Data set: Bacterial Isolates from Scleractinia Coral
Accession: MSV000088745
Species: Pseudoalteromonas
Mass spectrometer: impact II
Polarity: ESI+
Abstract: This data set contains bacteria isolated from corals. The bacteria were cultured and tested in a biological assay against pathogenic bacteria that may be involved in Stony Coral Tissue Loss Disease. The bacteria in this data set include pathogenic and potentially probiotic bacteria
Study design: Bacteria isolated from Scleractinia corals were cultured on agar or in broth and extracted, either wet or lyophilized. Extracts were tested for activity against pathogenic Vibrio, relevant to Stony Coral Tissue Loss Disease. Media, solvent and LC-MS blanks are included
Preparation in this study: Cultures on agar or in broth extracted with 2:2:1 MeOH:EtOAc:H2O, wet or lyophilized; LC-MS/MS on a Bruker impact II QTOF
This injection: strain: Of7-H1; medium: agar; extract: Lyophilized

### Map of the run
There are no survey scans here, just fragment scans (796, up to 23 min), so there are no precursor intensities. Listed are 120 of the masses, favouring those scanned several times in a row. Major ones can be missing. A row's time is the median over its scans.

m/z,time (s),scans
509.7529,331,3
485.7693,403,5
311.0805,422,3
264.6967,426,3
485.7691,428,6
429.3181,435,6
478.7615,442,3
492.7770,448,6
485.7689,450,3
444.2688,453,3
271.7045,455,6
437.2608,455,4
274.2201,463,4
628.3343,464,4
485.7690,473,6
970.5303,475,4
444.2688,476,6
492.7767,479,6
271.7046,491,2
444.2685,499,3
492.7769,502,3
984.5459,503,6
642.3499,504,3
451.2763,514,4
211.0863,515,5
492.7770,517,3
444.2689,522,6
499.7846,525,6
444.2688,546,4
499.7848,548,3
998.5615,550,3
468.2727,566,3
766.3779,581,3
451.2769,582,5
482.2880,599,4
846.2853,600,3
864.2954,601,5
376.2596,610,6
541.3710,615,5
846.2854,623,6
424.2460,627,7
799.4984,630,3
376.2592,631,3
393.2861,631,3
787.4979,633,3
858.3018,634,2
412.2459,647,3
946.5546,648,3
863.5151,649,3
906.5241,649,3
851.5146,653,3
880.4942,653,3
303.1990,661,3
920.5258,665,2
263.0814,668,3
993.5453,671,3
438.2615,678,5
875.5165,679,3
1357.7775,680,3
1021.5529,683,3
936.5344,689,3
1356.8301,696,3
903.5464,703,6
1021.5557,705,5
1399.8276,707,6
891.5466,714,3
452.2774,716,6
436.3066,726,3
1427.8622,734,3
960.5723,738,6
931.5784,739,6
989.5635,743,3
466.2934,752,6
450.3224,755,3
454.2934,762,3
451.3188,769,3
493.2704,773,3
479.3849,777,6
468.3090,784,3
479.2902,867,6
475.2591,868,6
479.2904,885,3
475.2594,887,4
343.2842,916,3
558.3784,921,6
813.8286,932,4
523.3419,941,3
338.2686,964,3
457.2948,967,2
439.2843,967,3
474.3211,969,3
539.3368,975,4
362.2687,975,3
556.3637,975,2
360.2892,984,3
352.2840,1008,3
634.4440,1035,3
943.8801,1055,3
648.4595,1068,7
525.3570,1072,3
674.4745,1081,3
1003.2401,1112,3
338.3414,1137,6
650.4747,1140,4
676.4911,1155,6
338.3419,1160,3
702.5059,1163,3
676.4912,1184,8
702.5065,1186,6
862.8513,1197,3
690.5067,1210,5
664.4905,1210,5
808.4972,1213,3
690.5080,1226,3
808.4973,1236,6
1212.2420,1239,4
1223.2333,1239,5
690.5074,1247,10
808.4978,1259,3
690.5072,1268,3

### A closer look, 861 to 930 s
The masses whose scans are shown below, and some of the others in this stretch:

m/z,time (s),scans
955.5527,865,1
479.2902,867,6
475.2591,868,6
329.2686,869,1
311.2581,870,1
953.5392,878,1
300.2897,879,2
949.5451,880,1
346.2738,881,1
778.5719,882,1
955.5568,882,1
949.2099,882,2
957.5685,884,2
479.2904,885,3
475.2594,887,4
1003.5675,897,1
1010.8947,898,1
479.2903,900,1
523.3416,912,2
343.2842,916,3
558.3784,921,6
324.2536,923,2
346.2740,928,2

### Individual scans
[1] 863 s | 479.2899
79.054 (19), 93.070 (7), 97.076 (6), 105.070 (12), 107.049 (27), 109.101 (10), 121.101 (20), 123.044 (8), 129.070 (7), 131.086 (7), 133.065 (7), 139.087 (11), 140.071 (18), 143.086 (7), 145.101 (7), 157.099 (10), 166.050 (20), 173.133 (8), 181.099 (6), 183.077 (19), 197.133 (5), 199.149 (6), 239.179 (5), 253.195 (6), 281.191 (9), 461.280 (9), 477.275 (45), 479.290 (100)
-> Likely formula C29H38N2O4 ([M+H]+, ion C29H39N2O4+).
Assigned peaks:
  79.054: C6H7+
  93.070: C7H9+
  97.076: C5H9N2+
  105.070: C8H9+
  107.049: C7H7O+
  109.101: C8H13+
  121.101: C9H13+
  123.044: C7H7O2+
  129.070: C10H9+
  131.086: C10H11+
  133.065: C9H9O+
  139.087: C7H11N2O+
  140.071: C7H10NO2+
  143.086: C11H11+
  145.101: C11H13+
  166.050: C8H8NO3+
  173.133: C13H17+
  183.077: C8H11N2O3+
  197.133: C15H17+
  199.149: C15H19+
  239.179: C18H23+
  253.195: C19H25+
  281.191: C20H25O+
  461.280: C29H37N2O3+ (H2O lost)
  479.290: precursor
Structure candidates for C29H38N2O4 [M+H]+, most likely first:
  Ikarugamycin, CCC1C(C)CC2C1C=CC1C3CC=CC(=O)NCCCC4NC(=O)C(=C(O)C=CC3CC12)C4=O, p=0.46
  pactamide C, CCC1CC2CC3C=CC=CC(=O)NCCCC4NC(=O)C(=C4O)C(=O)C=CC=CCC3C2C1C, p=0.09
  other, p=0.45

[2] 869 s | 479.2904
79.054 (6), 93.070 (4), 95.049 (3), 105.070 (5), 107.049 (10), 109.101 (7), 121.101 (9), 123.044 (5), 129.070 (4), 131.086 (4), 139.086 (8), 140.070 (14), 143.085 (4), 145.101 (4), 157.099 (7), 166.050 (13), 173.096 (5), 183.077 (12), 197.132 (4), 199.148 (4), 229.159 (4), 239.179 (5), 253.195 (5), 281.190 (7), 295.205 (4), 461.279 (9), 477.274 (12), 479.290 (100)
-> Likely formula C29H38N2O4 ([M+H]+, ion C29H39N2O4+).
Assigned peaks:
  79.054: C6H7+
  93.070: C7H9+
  95.049: C6H7O+
  105.070: C8H9+
  107.049: C7H7O+
  109.101: C8H13+
  121.101: C9H13+
  123.044: C7H7O2+
  129.070: C10H9+
  131.086: C10H11+
  139.086: C7H11N2O+
  140.070: C7H10NO2+
  143.085: C11H11+
  145.101: C11H13+
  166.050: C8H8NO3+
  173.096: C12H13O+
  183.077: C8H11N2O3+
  197.132: C15H17+
  199.148: C15H19+
  229.159: C16H21O+
  239.179: C18H23+
  253.195: C19H25+
  281.190: C20H25O+
  295.205: C21H27O+
  461.279: C29H37N2O3+ (H2O lost)
  479.290: precursor
Structure candidates for C29H38N2O4 [M+H]+, most likely first:
  Ikarugamycin, CCC1C(C)CC2C1C=CC1C3CC=CC(=O)NCCCC4NC(=O)C(=C(O)C=CC3CC12)C4=O, p=0.46
  pactamide C, CCC1CC2CC3C=CC=CC(=O)NCCCC4NC(=O)C(=C4O)C(=O)C=CC=CCC3C2C1C, p=0.09
  other, p=0.45

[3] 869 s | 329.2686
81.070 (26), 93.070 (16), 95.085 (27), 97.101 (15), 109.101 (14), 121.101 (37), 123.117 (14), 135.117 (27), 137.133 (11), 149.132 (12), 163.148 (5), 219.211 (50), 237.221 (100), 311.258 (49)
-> Likely the lipid MG 16:1 (C19H36O4, [M+H]+).
Assigned peaks:
  81.070: C6H9+
  93.070: C7H9+
  95.085: C7H11+
  97.101: C7H13+
  109.101: C8H13+
  121.101: C9H13+
  123.117: C9H15+
  135.117: C10H15+
  137.133: C10H17+
  149.132: C11H17+
  163.148: C12H19+
  219.211: C16H27+
  237.221: C16H29O+ (C3H8O3 lost)
  311.258: C19H35O3+ (H2O lost)

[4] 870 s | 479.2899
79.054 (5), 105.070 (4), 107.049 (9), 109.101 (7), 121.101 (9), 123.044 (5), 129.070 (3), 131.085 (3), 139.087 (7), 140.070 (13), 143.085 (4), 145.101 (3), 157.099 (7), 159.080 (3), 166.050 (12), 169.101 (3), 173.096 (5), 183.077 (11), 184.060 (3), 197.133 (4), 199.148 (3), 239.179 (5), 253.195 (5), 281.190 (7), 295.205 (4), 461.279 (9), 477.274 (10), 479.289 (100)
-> Likely formula C29H38N2O4 ([M+H]+, ion C29H39N2O4+).
Assigned peaks:
  79.054: C6H7+
  105.070: C8H9+
  107.049: C7H7O+
  109.101: C8H13+
  121.101: C9H13+
  123.044: C7H7O2+
  129.070: C10H9+
  131.085: C10H11+
  139.087: C7H11N2O+
  140.070: C7H10NO2+
  143.085: C11H11+
  145.101: C11H13+
  159.080: C11H11O+
  166.050: C8H8NO3+
  169.101: C13H13+
  173.096: C12H13O+
  183.077: C8H11N2O3+
  184.060: C8H10NO4+
  197.133: C15H17+
  199.148: C15H19+
  239.179: C18H23+
  253.195: C19H25+
  281.190: C20H25O+
  295.205: C21H27O+
  461.279: C29H37N2O3+ (H2O lost)
  479.289: precursor
Structure candidates for C29H38N2O4 [M+H]+, most likely first:
  Ikarugamycin, CCC1C(C)CC2C1C=CC1C3CC=CC(=O)NCCCC4NC(=O)C(=C(O)C=CC3CC12)C4=O, p=0.34
  pactamide C, CCC1CC2CC3C=CC=CC(=O)NCCCC4NC(=O)C(=C4O)C(=O)C=CC=CCC3C2C1C, p=0.05
  other, p=0.61

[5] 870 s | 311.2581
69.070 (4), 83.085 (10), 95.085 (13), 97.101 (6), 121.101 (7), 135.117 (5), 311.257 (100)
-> Elutes with scan 3, and the two masses fit one molecule, C19H36O4, as [M+H]+ there and [M+H-H2O]+ here. That would make the ion C19H35O3+.
Assigned peaks:
  69.070: C5H9+
  83.085: C6H11+
  95.085: C7H11+
  97.101: C7H13+
  121.101: C9H13+
  135.117: C10H15+
  311.257: precursor

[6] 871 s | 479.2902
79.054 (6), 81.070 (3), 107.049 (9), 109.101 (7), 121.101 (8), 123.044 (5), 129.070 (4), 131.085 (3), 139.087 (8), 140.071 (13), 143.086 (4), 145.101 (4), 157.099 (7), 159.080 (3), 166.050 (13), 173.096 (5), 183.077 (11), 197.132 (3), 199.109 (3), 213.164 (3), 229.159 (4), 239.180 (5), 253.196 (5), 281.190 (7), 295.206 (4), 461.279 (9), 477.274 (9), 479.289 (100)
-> Likely formula C29H38N2O4 ([M+H]+, ion C29H39N2O4+).
Assigned peaks:
  79.054: C6H7+
  81.070: C6H9+
  107.049: C7H7O+
  109.101: C8H13+
  121.101: C9H13+
  123.044: C7H7O2+
  129.070: C10H9+
  131.085: C10H11+
  139.087: C7H11N2O+
  140.071: C7H10NO2+
  143.086: C11H11+
  145.101: C11H13+
  159.080: C11H11O+
  166.050: C8H8NO3+
  173.096: C12H13O+
  183.077: C8H11N2O3+
  197.132: C15H17+
  213.164: C16H21+
  229.159: C16H21O+
  239.180: C18H23+
  253.196: C19H25+
  281.190: C20H25O+
  295.206: C21H27O+
  461.279: C29H37N2O3+ (H2O lost)
  479.289: precursor
Structure candidates for C29H38N2O4 [M+H]+, most likely first:
  Ikarugamycin, CCC1C(C)CC2C1C=CC1C3CC=CC(=O)NCCCC4NC(=O)C(=C(O)C=CC3CC12)C4=O, p=0.34
  pactamide C, CCC1CC2CC3C=CC=CC(=O)NCCCC4NC(=O)C(=C4O)C(=O)C=CC=CCC3C2C1C, p=0.05
  other, p=0.61

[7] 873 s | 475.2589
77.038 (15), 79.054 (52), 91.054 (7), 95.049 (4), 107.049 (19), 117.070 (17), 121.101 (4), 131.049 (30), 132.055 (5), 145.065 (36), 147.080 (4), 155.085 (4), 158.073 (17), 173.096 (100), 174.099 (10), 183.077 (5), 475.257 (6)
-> Tentative formulas, best first: C29H35N2O4+ 0.33. By mass alone: 117.070 C9H9+, 91.054 C7H7+, 79.054 C6H7+, 77.038 C6H5+.

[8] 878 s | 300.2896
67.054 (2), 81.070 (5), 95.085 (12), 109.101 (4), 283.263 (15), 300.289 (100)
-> The ion is C18H38NO2+.
Assigned peaks:
  67.054: C5H7+
  81.070: C6H9+
  95.085: C7H11+
  109.101: C8H13+
  283.263: C18H35O2+ (NH3 lost)
  300.289: precursor

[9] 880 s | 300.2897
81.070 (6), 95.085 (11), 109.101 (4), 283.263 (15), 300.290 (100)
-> The ion is C18H38NO2+.
Assigned peaks:
  81.070: C6H9+
  95.085: C7H11+
  109.101: C8H13+
  283.263: C18H35O2+ (NH3 lost)
  300.290: precursor

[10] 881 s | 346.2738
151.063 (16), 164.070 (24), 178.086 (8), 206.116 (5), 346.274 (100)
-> Likely formula C22H35NO2 ([M+H]+, ion C22H36NO2+).
Assigned peaks:
  151.063: C8H9NO2+•
  164.070: C9H10NO2+
  178.086: C10H12NO2+
  206.116: C12H16NO2+
  346.274: precursor

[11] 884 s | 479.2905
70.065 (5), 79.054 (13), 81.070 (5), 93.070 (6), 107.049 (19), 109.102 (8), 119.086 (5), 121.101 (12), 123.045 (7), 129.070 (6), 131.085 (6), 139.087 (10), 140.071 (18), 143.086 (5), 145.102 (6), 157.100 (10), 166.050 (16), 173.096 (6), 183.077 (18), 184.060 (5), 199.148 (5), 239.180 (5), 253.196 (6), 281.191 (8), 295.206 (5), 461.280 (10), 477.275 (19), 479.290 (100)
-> Likely formula C29H38N2O4 ([M+H]+, ion C29H39N2O4+).
Assigned peaks:
  70.065: C4H8N+
  79.054: C6H7+
  81.070: C6H9+
  93.070: C7H9+
  107.049: C7H7O+
  109.102: C8H13+
  119.086: C9H11+
  121.101: C9H13+
  123.045: C7H7O2+
  129.070: C10H9+
  131.085: C10H11+
  139.087: C7H11N2O+
  140.071: C7H10NO2+
  143.086: C11H11+
  145.102: C11H13+
  166.050: C8H8NO3+
  173.096: C12H13O+
  183.077: C8H11N2O3+
  184.060: C8H10NO4+
  199.148: C15H19+
  239.180: C18H23+
  253.196: C19H25+
  281.191: C20H25O+
  295.206: C21H27O+
  461.280: C29H37N2O3+ (H2O lost)
  479.290: precursor
Structure candidates for C29H38N2O4 [M+H]+, most likely first:
  Ikarugamycin, CCC1C(C)CC2C1C=CC1C3CC=CC(=O)NCCCC4NC(=O)C(=C(O)C=CC3CC12)C4=O, p=0.46
  pactamide C, CCC1CC2CC3C=CC=CC(=O)NCCCC4NC(=O)C(=C4O)C(=O)C=CC=CCC3C2C1C, p=0.09
  other, p=0.45

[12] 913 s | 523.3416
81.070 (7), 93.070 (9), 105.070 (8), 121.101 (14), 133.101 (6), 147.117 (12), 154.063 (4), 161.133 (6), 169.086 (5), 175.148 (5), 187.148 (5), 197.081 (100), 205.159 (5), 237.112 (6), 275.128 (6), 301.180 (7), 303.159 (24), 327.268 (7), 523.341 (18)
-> Tentative formulas, best first: C33H47O5+ 0.46. By mass alone: 161.133 C12H17+, 147.117 C11H15+, 133.101 C10H13+, 121.101 C9H13+, 105.070 C8H9+, 93.070 C7H9+, 81.070 C6H9+.

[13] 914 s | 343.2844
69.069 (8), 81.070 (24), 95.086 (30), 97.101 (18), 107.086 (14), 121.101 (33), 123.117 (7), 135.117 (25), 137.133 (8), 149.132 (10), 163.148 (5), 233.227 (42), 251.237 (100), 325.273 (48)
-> Lipid MG 17:1 (C20H38O4, [M+H]+); chains and positions are not fixed.
Assigned peaks:
  69.069: C5H9+
  81.070: C6H9+
  95.086: C7H11+
  97.101: C7H13+
  107.086: C8H11+
  121.101: C9H13+
  123.117: C9H15+
  135.117: C10H15+
  137.133: C10H17+
  149.132: C11H17+
  163.148: C12H19+
  233.227: C17H29+
  251.237: C17H31O+ (C3H8O3 lost)
  325.273: C20H37O3+ (H2O lost)

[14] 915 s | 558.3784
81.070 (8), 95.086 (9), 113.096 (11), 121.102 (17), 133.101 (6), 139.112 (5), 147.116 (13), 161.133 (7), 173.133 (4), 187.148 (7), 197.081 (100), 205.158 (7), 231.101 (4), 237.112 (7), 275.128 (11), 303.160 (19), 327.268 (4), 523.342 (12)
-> Likely formula C33H48O6 ([M+NH4]+, ion C33H52NO6+).
Assigned peaks:
  81.070: C6H9+
  95.086: C7H11+
  113.096: C7H13O+
  121.102: C9H13+
  133.101: C10H13+
  139.112: C9H15O+
  147.116: C11H15+
  161.133: C12H17+
  173.133: C13H17+
  187.148: C14H19+
  197.081: C10H13O4+
  205.158: C14H21O+
  231.101: C14H15O3+
  237.112: C13H17O4+
  275.128: C16H19O4+
  303.160: C18H23O4+
  327.268: C23H35O+
  523.342: C33H47O5+ (H2O + NH3 lost)

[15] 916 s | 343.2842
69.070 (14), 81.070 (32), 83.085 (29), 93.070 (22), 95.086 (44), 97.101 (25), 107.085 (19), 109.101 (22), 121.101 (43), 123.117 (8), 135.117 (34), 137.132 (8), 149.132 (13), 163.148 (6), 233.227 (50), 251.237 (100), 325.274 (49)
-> Lipid MG 17:1 (C20H38O4, [M+H]+); chains and positions are not fixed.
Assigned peaks:
  69.070: C5H9+
  81.070: C6H9+
  83.085: C6H11+
  93.070: C7H9+
  95.086: C7H11+
  97.101: C7H13+
  107.085: C8H11+
  109.101: C8H13+
  121.101: C9H13+
  123.117: C9H15+
  135.117: C10H15+
  137.132: C10H17+
  149.132: C11H17+
  163.148: C12H19+
  233.227: C17H29+
  251.237: C17H31O+ (C3H8O3 lost)
  325.274: C20H37O3+ (H2O lost)

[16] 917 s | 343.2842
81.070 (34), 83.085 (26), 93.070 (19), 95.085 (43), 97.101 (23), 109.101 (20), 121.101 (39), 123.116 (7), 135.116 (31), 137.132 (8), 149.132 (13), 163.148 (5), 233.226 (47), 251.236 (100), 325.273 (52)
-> Lipid MG 17:1 (C20H38O4, [M+H]+); chains and positions are not fixed.
Assigned peaks:
  81.070: C6H9+
  83.085: C6H11+
  93.070: C7H9+
  95.085: C7H11+
  97.101: C7H13+
  109.101: C8H13+
  121.101: C9H13+
  123.116: C9H15+
  135.116: C10H15+
  137.132: C10H17+
  149.132: C11H17+
  163.148: C12H19+
  233.226: C17H29+
  251.236: C17H31O+ (C3H8O3 lost)
  325.273: C20H37O3+ (H2O lost)

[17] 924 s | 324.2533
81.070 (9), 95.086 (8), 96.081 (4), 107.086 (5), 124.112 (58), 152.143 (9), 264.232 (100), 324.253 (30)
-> Likely formula C19H33NO3 ([M+H]+, ion C19H34NO3+).
Assigned peaks:
  81.070: C6H9+
  95.086: C7H11+
  96.081: C6H10N+
  107.086: C8H11+
  124.112: C8H14N+
  152.143: C10H18N+
  264.232: C17H30NO+ (C2H4O2 lost)
  324.253: precursor

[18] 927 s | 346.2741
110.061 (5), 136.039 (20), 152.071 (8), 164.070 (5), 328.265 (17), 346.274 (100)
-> Likely formula C22H35NO2 ([M+H]+, ion C22H36NO2+).
Assigned peaks:
  110.061: C6H8NO+
  136.039: C7H6NO2+
  152.071: C8H10NO2+
  164.070: C9H10NO2+
  328.265: C22H34NO+ (H2O lost)
  346.274: precursor

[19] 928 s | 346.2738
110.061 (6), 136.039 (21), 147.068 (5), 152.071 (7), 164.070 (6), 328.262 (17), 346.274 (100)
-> Likely formula C22H35NO2 ([M+H]+, ion C22H36NO2+).
Assigned peaks:
  110.061: C6H8NO+
  136.039: C7H6NO2+
  147.068: C9H9NO+•
  152.071: C8H10NO2+
  164.070: C9H10NO2+
  328.262: C22H34NO+ (H2O lost)
  346.274: precursor

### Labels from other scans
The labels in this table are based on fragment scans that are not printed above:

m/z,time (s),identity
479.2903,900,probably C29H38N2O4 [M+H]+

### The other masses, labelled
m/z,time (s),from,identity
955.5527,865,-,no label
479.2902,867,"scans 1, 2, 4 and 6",probably C29H38N2O4 [M+H]+
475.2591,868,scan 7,no label
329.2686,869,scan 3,"likely MG 16:1, C19H36O4 [M+H]+"
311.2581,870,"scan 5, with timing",probably [M+H-H2O]+ of the molecule that gives 329.2686 (likely MG 16:1)
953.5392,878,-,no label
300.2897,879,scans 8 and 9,C18H38NO2+
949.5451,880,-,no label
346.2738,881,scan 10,probably C22H35NO2 [M+H]+
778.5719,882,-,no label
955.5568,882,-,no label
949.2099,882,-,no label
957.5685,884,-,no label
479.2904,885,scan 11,probably C29H38N2O4 [M+H]+
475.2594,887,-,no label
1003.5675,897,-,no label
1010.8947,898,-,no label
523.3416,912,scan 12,no label
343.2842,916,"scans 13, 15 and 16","MG 17:1, C20H38O4 [M+H]+"
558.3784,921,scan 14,probably C33H48O6 [M+NH4]+
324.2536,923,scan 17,probably C19H33NO3 [M+H]+
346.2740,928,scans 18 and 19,probably C22H35NO2 [M+H]+

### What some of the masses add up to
- At 869 s, 2 masses probably come from one molecule, likely MG 16:1 (C19H36O4): 329.2686 [M+H]+ and 311.2581 [M+H-H2O]+.